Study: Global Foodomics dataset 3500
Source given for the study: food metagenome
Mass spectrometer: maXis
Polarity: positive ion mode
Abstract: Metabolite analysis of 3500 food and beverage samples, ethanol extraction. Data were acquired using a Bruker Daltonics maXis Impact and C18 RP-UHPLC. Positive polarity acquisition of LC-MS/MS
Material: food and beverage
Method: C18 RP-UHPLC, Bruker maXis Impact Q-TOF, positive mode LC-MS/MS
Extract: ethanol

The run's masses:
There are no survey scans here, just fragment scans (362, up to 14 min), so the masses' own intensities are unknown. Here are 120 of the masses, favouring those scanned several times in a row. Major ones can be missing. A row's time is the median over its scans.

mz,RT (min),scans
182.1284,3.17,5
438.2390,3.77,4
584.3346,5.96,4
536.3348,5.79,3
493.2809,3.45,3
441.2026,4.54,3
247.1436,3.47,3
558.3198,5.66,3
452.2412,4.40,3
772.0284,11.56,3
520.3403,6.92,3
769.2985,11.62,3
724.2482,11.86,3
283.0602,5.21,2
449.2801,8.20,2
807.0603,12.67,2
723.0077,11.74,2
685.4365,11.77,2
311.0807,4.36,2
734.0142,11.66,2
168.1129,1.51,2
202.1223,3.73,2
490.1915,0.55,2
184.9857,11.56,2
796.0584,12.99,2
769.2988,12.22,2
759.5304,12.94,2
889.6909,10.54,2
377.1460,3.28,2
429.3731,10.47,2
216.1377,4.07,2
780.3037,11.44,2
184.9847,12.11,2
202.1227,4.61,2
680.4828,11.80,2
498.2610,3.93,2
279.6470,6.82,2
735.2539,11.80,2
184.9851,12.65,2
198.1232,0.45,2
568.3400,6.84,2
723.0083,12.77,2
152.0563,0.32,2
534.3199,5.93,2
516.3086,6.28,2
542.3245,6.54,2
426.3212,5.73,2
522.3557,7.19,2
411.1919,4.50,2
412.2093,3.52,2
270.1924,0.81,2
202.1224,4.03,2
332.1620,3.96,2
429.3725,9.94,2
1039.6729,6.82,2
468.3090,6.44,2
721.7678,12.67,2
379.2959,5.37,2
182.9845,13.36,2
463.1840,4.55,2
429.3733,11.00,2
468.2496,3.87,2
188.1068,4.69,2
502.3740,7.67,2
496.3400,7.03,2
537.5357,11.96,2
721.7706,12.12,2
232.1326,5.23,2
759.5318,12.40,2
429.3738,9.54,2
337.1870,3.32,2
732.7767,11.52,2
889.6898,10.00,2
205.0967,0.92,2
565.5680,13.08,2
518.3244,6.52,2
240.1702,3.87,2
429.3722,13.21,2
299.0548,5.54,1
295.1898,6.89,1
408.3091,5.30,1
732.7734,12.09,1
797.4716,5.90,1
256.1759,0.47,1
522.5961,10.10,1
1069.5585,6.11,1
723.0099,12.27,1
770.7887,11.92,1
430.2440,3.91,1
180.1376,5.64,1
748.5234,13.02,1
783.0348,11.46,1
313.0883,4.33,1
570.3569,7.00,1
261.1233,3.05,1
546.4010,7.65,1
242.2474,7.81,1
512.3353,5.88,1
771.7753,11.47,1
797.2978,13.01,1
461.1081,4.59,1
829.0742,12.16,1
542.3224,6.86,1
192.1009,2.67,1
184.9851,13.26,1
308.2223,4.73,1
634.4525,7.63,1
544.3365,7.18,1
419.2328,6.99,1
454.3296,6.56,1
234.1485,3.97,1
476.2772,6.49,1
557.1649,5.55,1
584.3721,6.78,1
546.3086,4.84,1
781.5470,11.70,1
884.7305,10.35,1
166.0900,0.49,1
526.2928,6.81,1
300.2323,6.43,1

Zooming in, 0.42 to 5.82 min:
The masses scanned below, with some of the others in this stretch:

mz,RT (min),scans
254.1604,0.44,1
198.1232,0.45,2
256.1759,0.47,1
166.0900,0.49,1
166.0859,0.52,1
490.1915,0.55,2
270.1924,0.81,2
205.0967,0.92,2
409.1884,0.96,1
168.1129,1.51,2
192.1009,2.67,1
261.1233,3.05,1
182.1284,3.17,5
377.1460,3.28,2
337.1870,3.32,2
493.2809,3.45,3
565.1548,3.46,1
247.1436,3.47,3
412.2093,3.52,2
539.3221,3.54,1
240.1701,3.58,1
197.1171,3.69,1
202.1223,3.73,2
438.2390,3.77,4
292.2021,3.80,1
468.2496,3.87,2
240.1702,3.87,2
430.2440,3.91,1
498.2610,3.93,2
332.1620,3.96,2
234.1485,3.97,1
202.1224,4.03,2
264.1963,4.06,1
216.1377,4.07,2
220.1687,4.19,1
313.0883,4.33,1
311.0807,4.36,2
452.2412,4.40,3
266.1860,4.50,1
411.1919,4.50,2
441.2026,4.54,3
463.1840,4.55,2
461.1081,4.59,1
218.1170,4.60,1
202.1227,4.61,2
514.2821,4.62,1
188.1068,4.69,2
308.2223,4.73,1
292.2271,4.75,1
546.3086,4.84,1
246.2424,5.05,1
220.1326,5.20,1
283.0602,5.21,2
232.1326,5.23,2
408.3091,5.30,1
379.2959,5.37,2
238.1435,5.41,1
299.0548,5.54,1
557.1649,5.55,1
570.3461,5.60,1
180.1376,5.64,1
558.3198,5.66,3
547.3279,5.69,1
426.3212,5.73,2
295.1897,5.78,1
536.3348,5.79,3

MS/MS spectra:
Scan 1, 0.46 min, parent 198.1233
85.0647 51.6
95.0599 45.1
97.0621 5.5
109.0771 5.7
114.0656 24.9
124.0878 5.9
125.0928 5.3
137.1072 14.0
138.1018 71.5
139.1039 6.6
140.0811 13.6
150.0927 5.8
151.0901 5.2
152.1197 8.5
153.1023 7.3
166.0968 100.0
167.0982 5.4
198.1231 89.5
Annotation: Ion C9H16N3O2+, likely [M+H]+ of C9H15N3O2; structure open. Estimated probability 0.81.
Peak formulas, by exact mass:
  85.0647 C5H9O+ (C4H7N3O lost)
  95.0599 C5H7N2+ (C4H9NO2 lost)
  114.0656 C4H8N3O+ (C5H8O lost)
  137.1072 C8H13N2+ (CH3NO2 lost)
  138.1018 C7H12N3+ (C2H4O2 lost)
  140.0811 C6H10N3O+ (C3H6O lost)
  153.1023 C8H13N2O+ (CH3NO lost)
  166.0968 C8H12N3O+ (CH4O lost)
  198.1231 precursor

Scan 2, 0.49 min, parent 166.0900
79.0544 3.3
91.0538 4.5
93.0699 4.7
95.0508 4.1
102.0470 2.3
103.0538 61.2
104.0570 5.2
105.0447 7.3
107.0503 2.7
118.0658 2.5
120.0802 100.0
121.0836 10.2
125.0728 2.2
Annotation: No confident match or formula.

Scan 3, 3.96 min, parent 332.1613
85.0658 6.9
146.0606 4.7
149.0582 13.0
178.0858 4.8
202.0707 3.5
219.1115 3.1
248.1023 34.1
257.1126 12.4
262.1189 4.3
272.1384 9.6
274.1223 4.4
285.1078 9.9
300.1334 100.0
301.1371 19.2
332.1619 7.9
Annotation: Best ion formula, uncertain: C17H22N3O4+. Estimated probability 0.70.
Peak formulas, by exact mass:
  146.0606 C9H8NO+ (C8H14N2O3 lost)
  149.0582 C7H7N3O+•
  178.0858 C10H12NO2+ (C7H10N2O2 lost)
  248.1023 C12H14N3O3+ (C5H8O lost)
  272.1384 C15H18N3O2+ (C2H4O2 lost)
  300.1334 C16H18N3O3+ (CH4O lost)
  332.1619 precursor

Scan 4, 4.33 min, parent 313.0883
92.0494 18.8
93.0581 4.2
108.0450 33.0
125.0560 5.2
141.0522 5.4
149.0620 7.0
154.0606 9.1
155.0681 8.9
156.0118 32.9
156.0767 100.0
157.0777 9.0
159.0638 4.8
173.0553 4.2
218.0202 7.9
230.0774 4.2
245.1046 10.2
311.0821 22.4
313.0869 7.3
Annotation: Low-mass fragments fit 156.0767 C6H10N3O2+, 154.0606 C6H8N3O2+, 92.0494 C6H6N+.

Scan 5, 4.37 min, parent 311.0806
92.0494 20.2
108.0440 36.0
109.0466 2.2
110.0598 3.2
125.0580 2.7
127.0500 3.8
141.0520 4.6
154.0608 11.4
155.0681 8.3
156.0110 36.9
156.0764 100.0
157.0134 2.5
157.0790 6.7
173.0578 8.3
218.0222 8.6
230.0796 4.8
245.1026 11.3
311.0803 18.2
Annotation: Likely Sulfadimethoxine, COc1cc(NS(=O)(=O)c2ccc(N)cc2)nc(OC)n1 (C12H14N4O4S, [M+H]+). Estimated probability 0.79. Likely class: Benzene and substituted derivatives.
Possible structures for C12H14N4O4S [M+H]+ (probability):
  Sulfadimethoxine, COc1cc(NS(=O)(=O)c2ccc(N)cc2)nc(OC)n1, p=0.79
  sulphamoprine, COc1cc(OC)nc(NS(=O)(=O)c2ccc(N)cc2)n1, p=0.09
  Sulfadoxine, COc1ncnc(NS(=O)(=O)c2ccc(N)cc2)c1OC, p=0.05
  not listed, p=0.07
Peak formulas, by exact mass:
  92.0494 C6H6N+ (piece *c1ccc(N)cc1)
  108.0440 C6H6NO+
  154.0608 C6H8N3O2+ (piece *Nc1cc(OC)nc(OC)n1)
  156.0110 C6H6NO2S+ (piece *S(=O)(=O)c1ccc(N)cc1)
  156.0764 C6H10N3O2+ (piece *Nc1cc(OC)nc(OC)n1)
  218.0222 C6H8N3O4S+ (piece *S(=O)(=O)Nc1cc(OC)nc(OC)n1)
  245.1026 C12H13N4O2+ (H2O2S lost)
  311.0803 precursor

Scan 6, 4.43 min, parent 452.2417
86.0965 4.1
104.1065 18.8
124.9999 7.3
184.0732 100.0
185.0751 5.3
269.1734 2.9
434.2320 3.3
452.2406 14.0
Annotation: Tentatively the lipid LPC 12:2;O (C20H38NO8P, [M+H]+). Estimated probability 0.80.
Peak formulas, by exact mass:
  86.0965 C5H12N+
  104.1065 C5H14NO+
  124.9999 C2H6O4P+
  184.0732 C5H15NO4P+
  452.2406 precursor

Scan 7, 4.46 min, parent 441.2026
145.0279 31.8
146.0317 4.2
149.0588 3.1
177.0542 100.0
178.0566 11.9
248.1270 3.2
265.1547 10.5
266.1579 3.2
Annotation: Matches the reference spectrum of Diferuloyl putrescine. Formula C24H28N2O6, ion [M+H]+, structure COc1cc(C=CC(=O)NCCCCNC(=O)C=Cc2ccc(O)c(OC)c2)ccc1O. Isomers are not excluded. Class: Benzenoids / Phenols.
Peak formulas, by exact mass:
  145.0279 C9H5O2+
  149.0588 C9H9O2+ (piece *C=Cc1ccc(O)c(OC)c1)
  177.0542 C10H9O3+ feruloyl acylium
  248.1270 C14H18NO3+ (piece *CCCCNC(=O)C=Cc1ccc(O)c(OC)c1)
  265.1547 C14H21N2O3+ (piece *NCCCCNC(=O)C=Cc1ccc(O)c(OC)c1)

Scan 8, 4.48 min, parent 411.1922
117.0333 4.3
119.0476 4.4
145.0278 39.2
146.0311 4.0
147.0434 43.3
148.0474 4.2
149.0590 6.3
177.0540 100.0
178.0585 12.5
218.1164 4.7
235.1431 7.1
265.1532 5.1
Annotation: Likely COc1cc(C=CC(=O)NCCCCNC(=O)C=Cc2ccc(O)cc2)ccc1O (C23H26N2O5, [M+H]+). Estimated probability 0.72. Likely class: Cinnamic acids and derivatives.
Possible structures for C23H26N2O5 [M+H]+ (probability):
  COc1cc(C=CC(=O)NCCCCNC(=O)C=Cc2ccc(O)cc2)ccc1O, p=0.72
  Coumaroyl feruloylputrescine, COc1cc(C=CC(=O)N(CCCCN)C(=O)C=Cc2ccc(O)cc2)ccc1O, p=0.04
  not listed, p=0.24
Peak formulas, by exact mass:
  117.0333 C8H5O+
  145.0278 C9H5O2+
  147.0434 C9H7O2+ coumaroyl acylium
  149.0590 C9H9O2+
  177.0540 C10H9O3+ feruloyl acylium
  218.1164 C13H16NO2+ (piece *CCCCNC(=O)C=Cc1ccc(O)cc1)
  235.1431 C13H19N2O2+ (piece *NCCCCNC(=O)C=Cc1ccc(O)cc1)
  265.1532 C14H21N2O3+ (C9H6O2 lost)

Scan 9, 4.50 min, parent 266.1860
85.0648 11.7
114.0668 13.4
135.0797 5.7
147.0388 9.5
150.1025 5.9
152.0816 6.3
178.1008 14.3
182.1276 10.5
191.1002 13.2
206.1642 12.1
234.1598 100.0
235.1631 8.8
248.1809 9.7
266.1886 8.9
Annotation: Precursor loses CH4O to 234.1598, C2H4O2 to 206.1642. Low-mass fragments fit 152.0816 C7H10N3O+, 85.0648 C5H9O+. Candidate ion formulas, none certain: C14H24N3O2+ 0.50.

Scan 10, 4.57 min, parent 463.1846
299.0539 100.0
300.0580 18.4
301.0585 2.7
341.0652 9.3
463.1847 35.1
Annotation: Elutes with scan 7, and together they fit one molecule, C24H28N2O6, as [M+H]+ there and [M+Na]+ here. Tentatively Diferuloyl putrescine, COc1cc(C=CC(=O)NCCCCNC(=O)C=Cc2ccc(O)c(OC)c2)ccc1O (C24H28N2O6, [M+Na]+). Estimated probability 0.64. Likely class: Cinnamic acids and derivatives. This scan alone may not settle the call.
Possible structures for C24H28N2O6 [M+Na]+ (probability):
  Diferuloyl putrescine, COc1cc(C=CC(=O)NCCCCNC(=O)C=Cc2ccc(O)c(OC)c2)ccc1O, p=0.64
  COc1ccc(C=CC(=O)NCCCCNC(=O)C=Cc2ccc(OC)c(O)c2)cc1O, p=0.06
  not listed, p=0.30
Peak formulas, by exact mass:
  299.0539 C16H11O6+ (C8H17N2Na lost)
  463.1847 precursor

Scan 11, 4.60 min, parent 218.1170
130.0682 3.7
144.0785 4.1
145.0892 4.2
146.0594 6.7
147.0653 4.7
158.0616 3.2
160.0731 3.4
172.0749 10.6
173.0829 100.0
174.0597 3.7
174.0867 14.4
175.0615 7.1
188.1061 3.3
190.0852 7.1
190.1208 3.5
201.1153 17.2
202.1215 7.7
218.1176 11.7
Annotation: Ion C13H16NO2+, likely [M+H]+ of C13H15NO2; structure open. Estimated probability 0.83.
Peak formulas, by exact mass:
  146.0594 C9H8NO+ (C4H8O lost)
  172.0749 C11H10NO+ (C2H6O lost)
  173.0829 C11H11NO+•
  190.0852 C11H12NO2+ (C2H4 lost)
  218.1176 precursor

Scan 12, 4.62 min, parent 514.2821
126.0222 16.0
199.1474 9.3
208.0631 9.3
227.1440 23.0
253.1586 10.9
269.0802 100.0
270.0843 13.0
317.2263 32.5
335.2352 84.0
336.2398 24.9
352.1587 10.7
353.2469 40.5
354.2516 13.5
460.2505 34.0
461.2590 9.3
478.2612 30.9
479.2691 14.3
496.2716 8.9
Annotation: Ion formula C26H44NO7S+; adduct and structure open. Estimated probability 0.99. Likely class: Steroids and steroid derivatives.
Possible structures for C26H43NO7S [M+H]+ (probability):
  7-oxo-taurodeoxycholate, CC(CCC(=O)NCCS(=O)(=O)O)C1CCC2C3C(=O)CC4CC(O)CCC4(C)C3CC(O)C12C, p=0.39
  not listed, p=0.61
Peak formulas, by exact mass:
  126.0222 C2H8NO3S+
  199.1474 C15H19+
  208.0631 C7H14NO4S+
  253.1586 C18H21O+
  269.0802 C16H13O4+
  317.2263 C24H29+
  335.2352 C24H31O+
  353.2469 C24H33O2+
  460.2505 C26H38NO4S+ (3 H2O lost)
  478.2612 C26H40NO5S+ (2 H2O lost)
  479.2691 C26H41NO5S+•
  496.2716 C26H42NO6S+ (H2O lost)

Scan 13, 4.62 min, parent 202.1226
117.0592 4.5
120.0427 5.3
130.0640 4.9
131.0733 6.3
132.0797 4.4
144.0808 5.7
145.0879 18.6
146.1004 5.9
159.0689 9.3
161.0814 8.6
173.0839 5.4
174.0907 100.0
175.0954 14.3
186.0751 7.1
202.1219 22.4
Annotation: Ion C13H16NO+, likely [M+H]+ of C13H15NO; structure open. Estimated probability 0.90. Likely class: Quinolines and derivatives.
Possible structures for C13H15NO [M+H]+ (probability):
  6-ethoxy-2,4-dimethylquinoline, CCOc1ccc2nc(C)cc(C)c2c1, p=0.39
  not listed, p=0.61
Peak formulas, by exact mass:
  130.0640 C9H8N+ (C4H8O lost)
  132.0797 C9H10N+ (C4H6O lost)
  144.0808 C10H10N+ (C3H6O lost)
  145.0879 C10H11N+•
  174.0907 C11H12NO+ (C2H4 lost)
  202.1219 precursor

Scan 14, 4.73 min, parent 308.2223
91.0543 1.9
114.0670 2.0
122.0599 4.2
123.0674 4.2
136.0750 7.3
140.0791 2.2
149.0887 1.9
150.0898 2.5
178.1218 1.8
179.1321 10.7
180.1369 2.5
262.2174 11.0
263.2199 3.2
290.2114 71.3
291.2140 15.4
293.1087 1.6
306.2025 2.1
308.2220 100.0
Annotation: Ion C18H30NO3+, likely [M+H]+ of C18H29NO3; structure open. This scan alone may not settle the call. Estimated probability 0.89.
Peak formulas, by exact mass:
  122.0599 C7H8NO+ (C11H22O2 lost)
  136.0750 C8H10NO+ (C10H20O2 lost)
  290.2114 C18H28NO2+ (H2O lost)
  308.2220 precursor

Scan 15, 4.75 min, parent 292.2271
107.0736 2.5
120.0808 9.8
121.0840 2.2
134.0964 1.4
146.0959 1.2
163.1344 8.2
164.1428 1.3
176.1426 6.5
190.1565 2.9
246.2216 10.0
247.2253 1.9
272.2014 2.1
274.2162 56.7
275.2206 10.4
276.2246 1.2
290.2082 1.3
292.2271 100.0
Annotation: Ion C18H30NO2+, likely [M+H]+ of C18H29NO2; structure open. Estimated probability 0.99.
Peak formulas, by exact mass:
  120.0808 C8H10N+ (C10H20O2 lost)
  163.1344 C11H17N+•
  176.1426 C12H18N+ (C6H12O2 lost)
  246.2216 C17H28N+ (CH2O2 lost)
  274.2162 C18H28NO+ (H2O lost)
  292.2271 precursor

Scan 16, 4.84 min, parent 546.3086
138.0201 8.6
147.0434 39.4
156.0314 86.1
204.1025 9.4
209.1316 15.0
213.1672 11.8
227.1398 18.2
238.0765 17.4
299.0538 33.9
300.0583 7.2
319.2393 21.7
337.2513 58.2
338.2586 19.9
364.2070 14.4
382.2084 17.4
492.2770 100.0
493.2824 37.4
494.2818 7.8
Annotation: Ion C27H48NO8S+, likely [M+H]+ of C27H47NO8S; structure open. Estimated probability 0.93. Likely class: Steroids and steroid derivatives.
Possible structures for C27H47NO8S [M+H]+ (probability):
  CC(CCC(=O)NC(CO)CS(=O)(=O)O)C1CCC2C3C(O)CC4CC(O)CCC4(C)C3CC(O)C12C, p=0.45
  CC(CCC(=O)NCC(O)CS(=O)(=O)O)C1CCC2C3C(O)CC4CC(O)CCC4(C)C3CC(O)C12C (in silico), p=0.06
  not listed, p=0.49
Peak formulas, by exact mass:
  147.0434 C9H7O2+
  156.0314 C3H10NO4S+
  209.1316 C16H17+
  213.1672 C13H25S+
  238.0765 C19H10+•
  337.2513 C24H33O+
  338.2586 C24H34O+•
  492.2770 C27H42NO5S+ (3 H2O lost)

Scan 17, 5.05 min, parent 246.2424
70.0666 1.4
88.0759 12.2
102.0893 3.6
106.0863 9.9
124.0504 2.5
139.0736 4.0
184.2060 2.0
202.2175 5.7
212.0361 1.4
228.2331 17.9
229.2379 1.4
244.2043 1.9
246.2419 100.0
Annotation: Ion formula C14H32NO2+; adduct and structure open. This scan alone may not settle the call.

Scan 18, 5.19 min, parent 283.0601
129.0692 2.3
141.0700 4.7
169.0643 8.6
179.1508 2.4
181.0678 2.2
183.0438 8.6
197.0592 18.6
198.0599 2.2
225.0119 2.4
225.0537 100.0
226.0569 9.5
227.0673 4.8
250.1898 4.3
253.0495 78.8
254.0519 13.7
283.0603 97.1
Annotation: Ion C16H11O5+, likely [M+H]+ of C16H10O5; structure open. Estimated probability 0.98. Likely class: Isoflavonoids.
Possible structures for C16H10O5 [M+H]+ (probability):
  Pseudobaptigenin, O=c1c(-c2ccc3c(c2)OCO3)coc2cc(O)ccc12, p=0.21
  Dehydromaackiain, Oc1ccc2c(c1)OCc1c-2oc2cc3c(cc12)OCO3, p=0.06
  not listed, p=0.73
Peak formulas, by exact mass:
  169.0643 C12H9O+ (C4H2O4 lost)
  183.0438 C12H7O2+ (C4H4O3 lost)
  197.0592 C13H9O2+ (C3H2O3 lost)
  225.0537 C14H9O3+ (C2H2O2 lost)
  253.0495 C15H9O4+ (CH2O lost)
  283.0603 precursor

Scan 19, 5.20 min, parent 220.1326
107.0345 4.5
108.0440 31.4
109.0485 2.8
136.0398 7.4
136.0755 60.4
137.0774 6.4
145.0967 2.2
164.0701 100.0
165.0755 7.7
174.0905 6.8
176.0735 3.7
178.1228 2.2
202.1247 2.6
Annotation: Ion C13H18NO2+, likely [M+H]+ of C13H17NO2; structure open. Estimated probability 0.75.
Peak formulas, by exact mass:
  108.0440 C6H6NO+ (C7H12O lost)
  136.0398 C7H6NO2+ (C6H12 lost)
  136.0755 C8H10NO+ (C5H8O lost)
  164.0701 C9H10NO2+ (C4H8 lost)
  174.0905 C11H12NO+ (C2H6O lost)

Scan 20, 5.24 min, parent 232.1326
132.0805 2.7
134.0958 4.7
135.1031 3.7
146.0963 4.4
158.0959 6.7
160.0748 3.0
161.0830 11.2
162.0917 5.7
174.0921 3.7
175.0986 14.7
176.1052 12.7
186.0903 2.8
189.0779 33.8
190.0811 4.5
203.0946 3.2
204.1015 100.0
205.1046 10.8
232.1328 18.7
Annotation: Ion C14H18NO2+, likely [M+H]+ of C14H17NO2; structure open. Estimated probability 0.71.
Possible structures for C14H17NO2 [M+H]+ (probability):
  6-ethoxy-2,2,4-trimethylquinolin-8-one, CCOC1=CC(=O)C2=NC(C)(C)C=C(C)C2=C1, p=0.17
  not listed, p=0.83
Peak formulas, by exact mass:
  134.0958 C9H12N+ (C5H6O2 lost)
  146.0963 C10H12N+ (C4H6O2 lost)
  158.0959 C11H12N+ (C3H6O2 lost)
  161.0830 C10H11NO+•
  162.0917 C10H12NO+ (C4H6O lost)
  175.0986 C11H13NO+•
  189.0779 C11H11NO2+•
  204.1015 C12H14NO2+ (C2H4 lost)
  232.1328 precursor

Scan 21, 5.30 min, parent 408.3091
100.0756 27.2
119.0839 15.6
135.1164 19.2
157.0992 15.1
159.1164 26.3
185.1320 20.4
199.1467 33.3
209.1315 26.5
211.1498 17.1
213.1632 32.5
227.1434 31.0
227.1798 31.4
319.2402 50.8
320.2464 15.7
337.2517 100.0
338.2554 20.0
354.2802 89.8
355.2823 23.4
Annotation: Ion C24H42NO4+, likely [M+H]+ of C24H41NO4; structure open. Estimated probability 0.89. Likely class: Steroids and steroid derivatives.
Possible structures for C24H41NO4 [M+H]+ (probability):
  CC(CCC(N)=O)C1CCC2C3C(O)CC4CC(O)CCC4(C)C3CC(O)C12C, p=0.45
  CC(CCC(=O)O)C1CCC2C3C(O)CC4CC(N)CCC4(C)C3CC(O)C12C, p=0.05
  not listed, p=0.50
Peak formulas, by exact mass:
  100.0756 C5H10NO+
  135.1164 C10H15+
  159.1164 C12H15+
  185.1320 C14H17+
  199.1467 C15H19+
  209.1315 C16H17+
  213.1632 C16H21+
  319.2402 C24H31+
  337.2517 C24H33O+

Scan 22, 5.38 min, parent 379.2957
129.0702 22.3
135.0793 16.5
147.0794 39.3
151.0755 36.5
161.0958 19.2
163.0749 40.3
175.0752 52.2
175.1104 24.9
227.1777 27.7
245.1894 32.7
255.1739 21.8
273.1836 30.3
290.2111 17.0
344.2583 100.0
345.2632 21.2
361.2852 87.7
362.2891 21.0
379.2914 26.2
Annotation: Best ion formula, uncertain: C22H39N2O3+. Estimated probability 0.54.
Peak formulas, by exact mass:
  129.0702 C10H9+
  135.0793 C9H11O+
  147.0794 C10H11O+
  151.0755 C9H11O2+
  161.0958 C11H13O+
  163.0749 C10H11O2+
  175.0752 C11H11O2+
  175.1104 C12H15O+
  245.1894 C17H25O+ (C5H14N2O2 lost)
  290.2111 C18H28NO2+ (C4H11NO lost)
  344.2583 C22H34NO2+ (H2O + NH3 lost)
  361.2852 C22H37N2O2+ (H2O lost)
  379.2914 precursor

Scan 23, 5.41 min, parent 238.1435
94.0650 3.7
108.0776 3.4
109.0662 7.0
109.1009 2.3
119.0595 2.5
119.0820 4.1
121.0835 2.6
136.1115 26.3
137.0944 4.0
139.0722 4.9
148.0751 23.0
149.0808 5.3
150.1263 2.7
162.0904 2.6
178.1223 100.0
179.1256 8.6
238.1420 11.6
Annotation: Ion C13H20NO3+, likely [M+H]+ of C13H19NO3; structure open. Estimated probability 0.85.
Peak formulas, by exact mass:
  136.1115 C9H14N+ (C4H6O3 lost)
  148.0751 C9H10NO+ (C4H10O2 lost)
  178.1223 C11H16NO+ (C2H4O2 lost)
  238.1420 precursor

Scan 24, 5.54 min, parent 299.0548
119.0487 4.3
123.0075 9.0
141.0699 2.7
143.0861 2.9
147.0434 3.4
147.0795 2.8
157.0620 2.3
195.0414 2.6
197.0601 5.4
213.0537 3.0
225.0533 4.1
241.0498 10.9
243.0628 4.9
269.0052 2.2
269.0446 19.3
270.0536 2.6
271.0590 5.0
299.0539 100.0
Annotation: Tentatively Irilone, O=c1c(-c2ccc(O)cc2)coc2cc3c(c(O)c12)OCO3 (C16H10O6, [M+H]+). Estimated probability 0.64. Likely class: Isoflavonoids.
Possible structures for C16H10O6 [M+H]+ (probability):
  Irilone, O=c1c(-c2ccc(O)cc2)coc2cc3c(c(O)c12)OCO3, p=0.64
  8,9-dihydroxy-7-phenyl-[1,3]dioxolo[4,5-g]chromen-6-one, O=c1oc2cc3c(c(O)c2c(O)c1-c1ccccc1)OCO3, p=0.03
  not listed, p=0.33
Peak formulas, by exact mass:
  119.0487 C8H7O+ (C8H4O5 lost)
  147.0434 C9H7O2+ (C7H4O4 lost)
  197.0601 C13H9O2+ (C3H2O4 lost)
  213.0537 C13H9O3+ (C3H2O3 lost)
  225.0533 C14H9O3+ (C2H2O3 lost)
  241.0498 C14H9O4+ (C2H2O2 lost)
  269.0446 C15H9O5+ (CH2O lost)
  271.0590 C15H11O5+ (CO lost)
  299.0539 precursor

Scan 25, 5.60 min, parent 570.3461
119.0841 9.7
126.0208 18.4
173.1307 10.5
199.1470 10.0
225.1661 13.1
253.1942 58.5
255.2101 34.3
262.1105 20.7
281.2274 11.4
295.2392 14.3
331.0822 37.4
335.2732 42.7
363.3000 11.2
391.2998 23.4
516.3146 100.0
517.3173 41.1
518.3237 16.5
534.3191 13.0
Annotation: Ion C30H52NO7S+, likely [M+H]+ of C30H51NO7S; structure open. Estimated probability 0.78. Likely class: Steroids and steroid derivatives.
Possible structures (probability):
  CC(C=CC(C)C1CCC2C3C(O)CC4CC(O)CCC4(C)C3CC(O)C12C)C(C)C(=O)NCCS(=O)(=O)O as [M+H]+ (in silico), p=0.10
  CC(CCC(C)(O)C(C)C(=O)NCCS(=O)(=O)O)C1CCC2C3C(O)CC4CC(O)CCC4(C)C3CC(O)C12C as [M+H-H2O]+ (in silico), p=0.04
  not listed, p=0.86
Peak formulas, by exact mass:
  126.0208 C2H8NO3S+
  199.1470 C15H19+
  225.1661 C14H25S+
  253.1942 C19H25+
  255.2101 C19H27+
  262.1105 C11H20NO4S+
  391.2998 C28H39O+
  516.3146 C30H46NO4S+ (3 H2O lost)

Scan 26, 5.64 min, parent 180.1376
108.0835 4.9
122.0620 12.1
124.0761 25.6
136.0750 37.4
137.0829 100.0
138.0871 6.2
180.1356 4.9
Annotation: Ion formula C11H18NO+; adduct and structure open. Estimated probability 1.00.
Peak formulas, by exact mass:
  124.0761 C7H10NO+ (C4H8 lost)
  136.0750 C8H10NO+ (C3H8 lost)
  137.0829 C8H11NO+•

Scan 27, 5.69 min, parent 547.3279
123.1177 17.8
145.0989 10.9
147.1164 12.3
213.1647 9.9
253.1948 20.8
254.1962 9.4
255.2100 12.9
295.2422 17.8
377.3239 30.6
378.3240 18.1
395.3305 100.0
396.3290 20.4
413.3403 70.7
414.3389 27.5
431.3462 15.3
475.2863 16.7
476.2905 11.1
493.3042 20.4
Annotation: Ion C28H51O8S+, likely [M+H]+ of C28H50O8S; structure open.

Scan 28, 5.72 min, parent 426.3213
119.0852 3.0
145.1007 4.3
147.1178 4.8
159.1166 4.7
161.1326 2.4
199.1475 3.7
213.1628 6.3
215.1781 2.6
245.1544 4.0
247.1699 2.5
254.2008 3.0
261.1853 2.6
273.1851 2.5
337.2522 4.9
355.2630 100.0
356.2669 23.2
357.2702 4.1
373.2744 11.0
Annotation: cholic acid, CC(CCC(=O)O)C1CCC2C3C(O)CC4CC(O)CCC4(C)C3CC(O)C12C or a close isomer (C24H40O5, [M+NH4]+). Estimated probability 0.99. Likely class: Steroids and steroid derivatives.
Possible structures for C24H40O5 [M+NH4]+ (probability):
  cholic acid, CC(CCC(=O)O)C1CCC2C3C(O)CC4CC(O)CCC4(C)C3CC(O)C12C, p=0.45
  Muricholic acid, CC(CCC(=O)O)C1CCC2C3C(O)C(O)C4CC(O)CCC4(C)C3CCC12C, p=0.10
  CC(CCC(=O)O)C1C(O)CC2C3C(O)CC4CCCCC4(C)C3CC(O)C21C, p=0.07
  CC(CCC(=O)O)C1CC(O)C2C3CCC4CC(O)CCC4(C)C3C(O)CC12C, p=0.05
  1,3,12-Trihydroxycholan-24-oic acid, CC(CCC(=O)O)C1CCC2C3CCC4CC(O)CC(O)C4(C)C3CC(O)C12C, p=0.04
  not listed, p=0.29
Peak formulas, by exact mass:
  145.1007 C11H13+
  159.1166 C12H15+
  213.1628 C16H21+
  337.2522 C24H33O+
  355.2630 C24H35O2+

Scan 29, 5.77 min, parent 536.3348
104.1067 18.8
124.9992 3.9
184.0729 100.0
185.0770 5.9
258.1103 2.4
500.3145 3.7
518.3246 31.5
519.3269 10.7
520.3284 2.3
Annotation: Ion C26H51NO8P+, likely [M+H]+ of C26H50NO8P; structure open. Estimated probability 0.81. Likely class: Glycerophospholipids.
Peak formulas, by exact mass:
  104.1067 C5H14NO+
  184.0729 C5H15NO4P+
  518.3246 C26H49NO7P+ (H2O lost)

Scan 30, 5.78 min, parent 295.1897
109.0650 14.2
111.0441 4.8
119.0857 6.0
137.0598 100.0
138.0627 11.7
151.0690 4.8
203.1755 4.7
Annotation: Ion C17H27O4+, likely [M+H]+ of C17H26O4; structure open. Estimated probability 0.92.
Peak formulas, by exact mass:
  109.0650 C7H9O+ (C10H18O3 lost)
  111.0441 C6H7O2+ (C11H20O2 lost)
  119.0857 C9H11+ (C8H16O4 lost)
  137.0598 C8H9O2+ (C9H18O2 lost)

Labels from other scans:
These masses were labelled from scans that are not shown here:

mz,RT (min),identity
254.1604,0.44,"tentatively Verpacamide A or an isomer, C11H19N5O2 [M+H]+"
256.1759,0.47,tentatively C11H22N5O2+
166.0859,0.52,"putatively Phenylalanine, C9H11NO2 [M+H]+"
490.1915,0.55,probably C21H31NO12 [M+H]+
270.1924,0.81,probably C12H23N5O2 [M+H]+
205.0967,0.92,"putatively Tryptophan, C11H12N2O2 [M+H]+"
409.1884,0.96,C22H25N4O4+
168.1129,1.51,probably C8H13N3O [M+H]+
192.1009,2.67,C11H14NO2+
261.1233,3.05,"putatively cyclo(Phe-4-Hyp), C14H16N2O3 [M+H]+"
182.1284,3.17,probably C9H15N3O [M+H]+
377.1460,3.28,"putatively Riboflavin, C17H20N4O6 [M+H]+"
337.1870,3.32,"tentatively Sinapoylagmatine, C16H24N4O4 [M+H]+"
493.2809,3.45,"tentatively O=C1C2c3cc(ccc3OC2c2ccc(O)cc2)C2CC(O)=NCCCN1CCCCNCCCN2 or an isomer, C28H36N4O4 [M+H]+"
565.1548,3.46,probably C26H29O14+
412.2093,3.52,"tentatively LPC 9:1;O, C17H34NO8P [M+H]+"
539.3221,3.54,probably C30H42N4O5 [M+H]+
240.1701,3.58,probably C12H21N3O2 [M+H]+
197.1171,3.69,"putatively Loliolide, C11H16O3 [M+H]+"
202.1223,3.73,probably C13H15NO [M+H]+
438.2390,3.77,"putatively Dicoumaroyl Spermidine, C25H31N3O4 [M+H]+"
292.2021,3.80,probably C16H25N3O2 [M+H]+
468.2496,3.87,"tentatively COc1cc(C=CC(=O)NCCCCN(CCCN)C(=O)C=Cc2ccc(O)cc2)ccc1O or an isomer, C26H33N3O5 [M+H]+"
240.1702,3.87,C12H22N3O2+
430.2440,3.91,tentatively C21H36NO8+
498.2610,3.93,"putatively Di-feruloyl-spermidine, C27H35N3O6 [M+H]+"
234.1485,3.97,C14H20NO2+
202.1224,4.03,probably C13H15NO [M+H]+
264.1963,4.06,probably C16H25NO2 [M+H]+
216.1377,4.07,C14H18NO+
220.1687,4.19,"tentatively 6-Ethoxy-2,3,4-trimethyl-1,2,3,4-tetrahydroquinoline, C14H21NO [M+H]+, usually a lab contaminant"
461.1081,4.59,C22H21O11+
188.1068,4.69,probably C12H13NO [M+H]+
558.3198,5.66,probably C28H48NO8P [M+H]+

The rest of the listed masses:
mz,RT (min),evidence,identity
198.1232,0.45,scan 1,probably C9H15N3O2 [M+H]+
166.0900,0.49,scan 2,unknown
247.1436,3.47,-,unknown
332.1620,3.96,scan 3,tentatively C17H22N3O4+
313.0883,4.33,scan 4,unknown
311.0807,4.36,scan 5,"likely Sulfadimethoxine, C12H14N4O4S [M+H]+, often an added standard"
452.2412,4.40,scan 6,"tentatively LPC 12:2;O, C20H38NO8P [M+H]+"
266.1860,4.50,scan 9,unknown
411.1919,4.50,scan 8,"likely COc1cc(C=CC(=O)NCCCCNC(=O)C=Cc2ccc(O)cc2)ccc1O, C23H26N2O5 [M+H]+"
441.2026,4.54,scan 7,"putatively Diferuloyl putrescine, C24H28N2O6 [M+H]+"
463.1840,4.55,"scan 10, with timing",probably [M+Na]+ of the molecule that gives 441.2026 (putatively Diferuloyl putrescine)
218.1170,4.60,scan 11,probably C13H15NO2 [M+H]+
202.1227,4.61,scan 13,probably C13H15NO [M+H]+
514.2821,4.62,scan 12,C26H44NO7S+
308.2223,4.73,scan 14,probably C18H29NO3 [M+H]+
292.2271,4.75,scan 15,probably C18H29NO2 [M+H]+
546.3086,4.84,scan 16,probably C27H47NO8S [M+H]+
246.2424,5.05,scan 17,probably C14H32NO2+
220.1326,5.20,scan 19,probably C13H17NO2 [M+H]+
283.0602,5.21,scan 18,probably C16H10O5 [M+H]+
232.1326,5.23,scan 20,probably C14H17NO2 [M+H]+
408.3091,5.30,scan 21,probably C24H41NO4 [M+H]+
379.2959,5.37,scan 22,tentatively C22H39N2O3+
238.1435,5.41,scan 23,probably C13H19NO3 [M+H]+
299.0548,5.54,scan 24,"tentatively Irilone, C16H10O6 [M+H]+"
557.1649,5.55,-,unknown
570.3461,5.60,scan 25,probably C30H51NO7S [M+H]+
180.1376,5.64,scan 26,C11H18NO+
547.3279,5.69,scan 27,probably C28H50O8S [M+H]+
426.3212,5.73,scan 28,"cholic acid or an isomer, C24H40O5 [M+NH4]+"
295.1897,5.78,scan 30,probably C17H26O4 [M+H]+
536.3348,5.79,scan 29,probably C26H50NO8P [M+H]+

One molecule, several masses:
- At 4.54 min, 2 masses probably come from one molecule, putatively Diferuloyl putrescine (C24H28N2O6): 441.2026 [M+H]+ and 463.1840 [M+Na]+.